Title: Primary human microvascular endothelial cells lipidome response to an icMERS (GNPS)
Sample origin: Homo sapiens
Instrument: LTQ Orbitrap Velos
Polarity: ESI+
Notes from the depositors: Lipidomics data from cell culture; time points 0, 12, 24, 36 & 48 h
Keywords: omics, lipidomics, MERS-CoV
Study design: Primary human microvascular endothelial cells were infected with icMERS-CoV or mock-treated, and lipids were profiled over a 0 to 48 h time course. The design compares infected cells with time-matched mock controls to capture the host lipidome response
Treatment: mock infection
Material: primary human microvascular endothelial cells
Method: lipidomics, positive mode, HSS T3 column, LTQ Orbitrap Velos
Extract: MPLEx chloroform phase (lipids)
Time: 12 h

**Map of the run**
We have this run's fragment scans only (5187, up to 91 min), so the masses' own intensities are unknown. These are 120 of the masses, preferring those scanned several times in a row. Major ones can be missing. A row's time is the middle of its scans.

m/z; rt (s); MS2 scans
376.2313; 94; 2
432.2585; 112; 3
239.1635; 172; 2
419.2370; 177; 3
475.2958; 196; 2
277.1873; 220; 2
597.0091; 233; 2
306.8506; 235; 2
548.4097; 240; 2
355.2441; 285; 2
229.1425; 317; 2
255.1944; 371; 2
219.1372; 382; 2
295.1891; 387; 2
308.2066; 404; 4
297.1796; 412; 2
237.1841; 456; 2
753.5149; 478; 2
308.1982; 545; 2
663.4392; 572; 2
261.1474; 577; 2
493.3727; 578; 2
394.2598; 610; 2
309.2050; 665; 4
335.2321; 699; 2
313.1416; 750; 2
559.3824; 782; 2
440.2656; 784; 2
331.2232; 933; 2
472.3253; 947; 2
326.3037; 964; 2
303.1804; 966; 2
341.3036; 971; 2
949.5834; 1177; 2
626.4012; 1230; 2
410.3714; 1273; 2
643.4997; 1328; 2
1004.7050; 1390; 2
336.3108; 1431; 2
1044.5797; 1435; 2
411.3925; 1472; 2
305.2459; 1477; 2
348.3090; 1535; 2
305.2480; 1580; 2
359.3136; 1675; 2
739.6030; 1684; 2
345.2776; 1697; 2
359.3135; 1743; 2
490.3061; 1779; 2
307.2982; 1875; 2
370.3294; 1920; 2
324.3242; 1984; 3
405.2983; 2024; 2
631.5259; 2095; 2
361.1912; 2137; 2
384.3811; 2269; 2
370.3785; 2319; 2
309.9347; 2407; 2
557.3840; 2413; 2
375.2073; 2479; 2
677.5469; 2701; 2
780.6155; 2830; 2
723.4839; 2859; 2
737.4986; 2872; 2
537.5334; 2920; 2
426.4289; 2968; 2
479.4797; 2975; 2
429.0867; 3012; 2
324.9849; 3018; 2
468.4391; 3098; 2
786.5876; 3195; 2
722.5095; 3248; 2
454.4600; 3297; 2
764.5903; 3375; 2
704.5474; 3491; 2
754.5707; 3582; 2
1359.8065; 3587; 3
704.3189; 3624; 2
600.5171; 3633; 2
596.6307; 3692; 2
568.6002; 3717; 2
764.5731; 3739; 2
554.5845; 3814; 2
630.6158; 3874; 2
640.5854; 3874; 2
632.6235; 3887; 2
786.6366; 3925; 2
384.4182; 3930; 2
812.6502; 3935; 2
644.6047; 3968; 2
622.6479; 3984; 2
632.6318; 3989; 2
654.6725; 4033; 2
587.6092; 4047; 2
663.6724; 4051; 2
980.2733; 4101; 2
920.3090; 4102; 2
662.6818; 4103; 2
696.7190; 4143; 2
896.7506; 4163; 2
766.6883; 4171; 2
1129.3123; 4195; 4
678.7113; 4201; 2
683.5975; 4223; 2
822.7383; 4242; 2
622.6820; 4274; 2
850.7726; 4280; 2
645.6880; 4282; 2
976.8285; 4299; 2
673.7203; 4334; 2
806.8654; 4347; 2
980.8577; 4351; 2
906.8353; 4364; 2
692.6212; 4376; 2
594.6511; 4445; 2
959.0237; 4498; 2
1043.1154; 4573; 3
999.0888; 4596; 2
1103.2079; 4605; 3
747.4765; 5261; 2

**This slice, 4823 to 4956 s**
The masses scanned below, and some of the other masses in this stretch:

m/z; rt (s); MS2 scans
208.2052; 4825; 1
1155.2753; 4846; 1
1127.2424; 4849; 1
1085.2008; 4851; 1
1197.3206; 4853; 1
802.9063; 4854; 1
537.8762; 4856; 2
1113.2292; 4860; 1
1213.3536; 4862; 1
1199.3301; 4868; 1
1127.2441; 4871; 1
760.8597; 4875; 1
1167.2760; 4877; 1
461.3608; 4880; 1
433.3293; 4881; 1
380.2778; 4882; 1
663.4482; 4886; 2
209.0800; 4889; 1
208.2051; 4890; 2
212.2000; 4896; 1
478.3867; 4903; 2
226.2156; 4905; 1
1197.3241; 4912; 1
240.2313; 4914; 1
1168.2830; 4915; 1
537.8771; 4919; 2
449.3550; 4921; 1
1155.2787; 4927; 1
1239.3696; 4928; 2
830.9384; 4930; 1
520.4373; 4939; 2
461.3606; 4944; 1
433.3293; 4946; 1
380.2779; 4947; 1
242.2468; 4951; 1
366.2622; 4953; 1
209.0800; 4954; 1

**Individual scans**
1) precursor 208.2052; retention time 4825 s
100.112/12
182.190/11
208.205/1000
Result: Composition C14H26N+; not identified further.
Peak assignments: m/z 208.205 precursor | m/z 182.190 C12H24N+ (loss of C2H2) | m/z 100.112 C6H14N+ (loss of C8H12)

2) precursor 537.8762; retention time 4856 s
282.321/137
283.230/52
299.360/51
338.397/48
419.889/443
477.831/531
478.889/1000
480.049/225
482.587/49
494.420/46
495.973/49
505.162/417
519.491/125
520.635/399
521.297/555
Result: Reads as inorganic or metal-containing ion. This scan alone may not settle the call.

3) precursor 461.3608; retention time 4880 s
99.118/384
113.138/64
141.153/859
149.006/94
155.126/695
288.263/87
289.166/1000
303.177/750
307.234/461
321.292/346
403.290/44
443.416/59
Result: Tentative composition C29H49O4+. This ion alone may not settle the call. Much of the strong signal is not assigned to this ion.

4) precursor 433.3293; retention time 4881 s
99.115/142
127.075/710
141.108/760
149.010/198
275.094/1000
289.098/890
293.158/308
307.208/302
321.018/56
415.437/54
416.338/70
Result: Tentative composition C27H45O4+. Much of the strong signal is not assigned to this ion.

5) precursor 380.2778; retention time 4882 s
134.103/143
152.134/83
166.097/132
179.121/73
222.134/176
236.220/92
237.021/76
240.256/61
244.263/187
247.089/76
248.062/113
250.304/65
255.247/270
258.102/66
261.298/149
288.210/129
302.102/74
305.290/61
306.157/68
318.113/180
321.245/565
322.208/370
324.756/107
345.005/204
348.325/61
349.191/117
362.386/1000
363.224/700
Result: Tentative composition C22H38NO4+.

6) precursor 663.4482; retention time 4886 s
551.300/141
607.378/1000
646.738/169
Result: Tentative composition C37H59N8OS+. This scan alone may not settle the call. Much of the strong signal is not assigned to this ion.

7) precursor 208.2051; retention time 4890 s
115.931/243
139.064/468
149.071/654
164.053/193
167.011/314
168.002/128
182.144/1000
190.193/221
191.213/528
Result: Tentative composition C14H26N+. Much of the strong signal is not assigned to this ion.

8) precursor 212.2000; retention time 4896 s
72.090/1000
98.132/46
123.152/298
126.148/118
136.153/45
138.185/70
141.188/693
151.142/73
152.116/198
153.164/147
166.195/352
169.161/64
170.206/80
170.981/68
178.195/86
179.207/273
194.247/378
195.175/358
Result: Tentative composition C13H26NO+. Much of the strong signal is not assigned to this ion.

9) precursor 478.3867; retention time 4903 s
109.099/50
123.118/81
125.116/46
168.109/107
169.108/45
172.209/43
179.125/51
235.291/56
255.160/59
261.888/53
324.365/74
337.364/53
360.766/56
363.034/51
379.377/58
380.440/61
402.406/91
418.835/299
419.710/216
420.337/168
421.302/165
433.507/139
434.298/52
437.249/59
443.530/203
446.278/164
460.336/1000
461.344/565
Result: Tentative composition C29H52NO4+. This scan alone may not settle the call. Much of the strong signal is not assigned to this ion.

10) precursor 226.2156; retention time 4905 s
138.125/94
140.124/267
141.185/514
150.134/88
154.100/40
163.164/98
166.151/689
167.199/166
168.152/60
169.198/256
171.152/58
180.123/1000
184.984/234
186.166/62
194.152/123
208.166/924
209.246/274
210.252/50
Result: Tentative composition C14H28NO+. This ion alone may not settle the call. Much of the strong signal is not assigned to this ion.

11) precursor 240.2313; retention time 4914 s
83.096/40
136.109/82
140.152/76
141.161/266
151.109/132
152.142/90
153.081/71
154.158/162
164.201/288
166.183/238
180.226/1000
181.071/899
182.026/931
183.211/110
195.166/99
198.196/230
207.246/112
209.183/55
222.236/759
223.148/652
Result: Tentative composition C15H30NO+. Much of the strong signal is not assigned to this ion.

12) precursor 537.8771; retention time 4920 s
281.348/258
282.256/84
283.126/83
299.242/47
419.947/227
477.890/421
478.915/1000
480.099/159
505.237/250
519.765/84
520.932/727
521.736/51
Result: Reads as inorganic or metal-containing ion. This scan alone may not settle the call.

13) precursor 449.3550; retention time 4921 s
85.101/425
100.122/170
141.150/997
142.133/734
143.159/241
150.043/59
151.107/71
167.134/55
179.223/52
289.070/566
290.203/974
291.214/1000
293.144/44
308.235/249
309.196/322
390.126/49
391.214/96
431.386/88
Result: Fragments with one fitting formula: 151.107 C5H15N2O3+, 142.133 C7H16N3+, 85.101 C6H13+. No confident formula. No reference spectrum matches.

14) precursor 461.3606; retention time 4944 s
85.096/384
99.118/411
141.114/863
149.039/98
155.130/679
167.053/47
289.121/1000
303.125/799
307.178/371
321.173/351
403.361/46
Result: Tentative composition C29H49O4+. This ion alone may not settle the call. Much of the strong signal is not assigned to this ion.

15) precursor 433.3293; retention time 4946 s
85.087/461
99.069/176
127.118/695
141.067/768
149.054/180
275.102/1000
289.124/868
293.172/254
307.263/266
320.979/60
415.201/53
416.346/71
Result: Tentative composition C27H45O4+. This scan alone may not settle the call. Much of the strong signal is not assigned to this ion.

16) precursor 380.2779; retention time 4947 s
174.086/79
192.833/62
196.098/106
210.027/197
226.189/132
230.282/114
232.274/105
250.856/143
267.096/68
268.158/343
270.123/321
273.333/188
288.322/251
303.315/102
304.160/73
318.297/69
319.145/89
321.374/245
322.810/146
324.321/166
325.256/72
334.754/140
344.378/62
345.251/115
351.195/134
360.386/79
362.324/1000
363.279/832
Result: Tentative composition C22H38NO4+. Much of the strong signal is not assigned to this ion.

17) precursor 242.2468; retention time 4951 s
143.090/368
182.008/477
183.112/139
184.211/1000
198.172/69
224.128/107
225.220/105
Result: Tentative composition C15H32NO+. Much of the strong signal is not assigned to this ion.

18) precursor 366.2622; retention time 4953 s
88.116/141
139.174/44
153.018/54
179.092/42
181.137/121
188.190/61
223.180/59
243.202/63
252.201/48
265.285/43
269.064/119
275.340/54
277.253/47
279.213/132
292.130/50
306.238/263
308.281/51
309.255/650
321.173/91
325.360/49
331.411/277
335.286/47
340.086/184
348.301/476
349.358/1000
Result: Tentative composition C21H36NO4+. This scan alone may not settle the call. Much of the strong signal is not assigned to this ion.

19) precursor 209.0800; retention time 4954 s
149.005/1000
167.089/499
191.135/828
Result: Tentative composition C11H13O4+. Much of the strong signal is not assigned to this ion.

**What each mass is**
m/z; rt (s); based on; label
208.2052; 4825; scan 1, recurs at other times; C14H26N+ (perhaps background, or a peak's tail)
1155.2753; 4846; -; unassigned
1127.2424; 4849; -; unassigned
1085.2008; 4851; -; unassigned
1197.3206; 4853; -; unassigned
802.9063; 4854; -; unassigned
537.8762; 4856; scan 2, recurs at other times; probably an inorganic or metal-containing ion (perhaps background, or a peak's tail)
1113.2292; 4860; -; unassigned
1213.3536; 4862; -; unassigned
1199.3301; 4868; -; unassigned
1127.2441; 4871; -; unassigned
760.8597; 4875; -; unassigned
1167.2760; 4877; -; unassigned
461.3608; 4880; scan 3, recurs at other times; tentatively C29H49O4+ (the spectrum may be mixed) (perhaps background, or a peak's tail)
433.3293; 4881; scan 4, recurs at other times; tentatively C27H45O4+ (the spectrum may be mixed) (perhaps background, or a peak's tail)
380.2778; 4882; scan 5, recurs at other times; tentatively C22H38NO4+ (perhaps background, or a peak's tail)
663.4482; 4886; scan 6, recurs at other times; tentatively C37H59N8OS+ (the spectrum may be mixed) (perhaps background, or a peak's tail)
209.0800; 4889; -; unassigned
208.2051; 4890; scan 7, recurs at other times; tentatively C14H26N+ (the spectrum may be mixed) (perhaps background, or a peak's tail)
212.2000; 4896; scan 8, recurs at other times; tentatively C13H26NO+ (the spectrum may be mixed) (perhaps background, or a peak's tail)
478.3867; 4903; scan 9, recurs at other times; tentatively C29H52NO4+ (the spectrum may be mixed) (perhaps background, or a peak's tail)
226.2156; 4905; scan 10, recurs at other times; tentatively C14H28NO+ (the spectrum may be mixed) (perhaps background, or a peak's tail)
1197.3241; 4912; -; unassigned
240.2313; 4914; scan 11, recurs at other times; tentatively C15H30NO+ (the spectrum may be mixed) (perhaps background, or a peak's tail)
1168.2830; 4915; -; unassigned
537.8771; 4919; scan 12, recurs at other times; probably an inorganic or metal-containing ion (perhaps background, or a peak's tail)
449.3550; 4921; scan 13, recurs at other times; unassigned (perhaps background, or a peak's tail)
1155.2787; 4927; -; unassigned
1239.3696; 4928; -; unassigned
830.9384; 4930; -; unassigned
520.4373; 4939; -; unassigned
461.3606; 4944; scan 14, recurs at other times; tentatively C29H49O4+ (the spectrum may be mixed) (perhaps background, or a peak's tail)
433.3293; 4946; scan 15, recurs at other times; tentatively C27H45O4+ (the spectrum may be mixed) (perhaps background, or a peak's tail)
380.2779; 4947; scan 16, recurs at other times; tentatively C22H38NO4+ (the spectrum may be mixed) (perhaps background, or a peak's tail)
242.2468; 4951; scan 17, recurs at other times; tentatively C15H32NO+ (the spectrum may be mixed) (perhaps background, or a peak's tail)
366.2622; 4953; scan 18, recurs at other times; tentatively C21H36NO4+ (the spectrum may be mixed) (perhaps background, or a peak's tail)
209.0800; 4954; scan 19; tentatively C11H13O4+ (the spectrum may be mixed)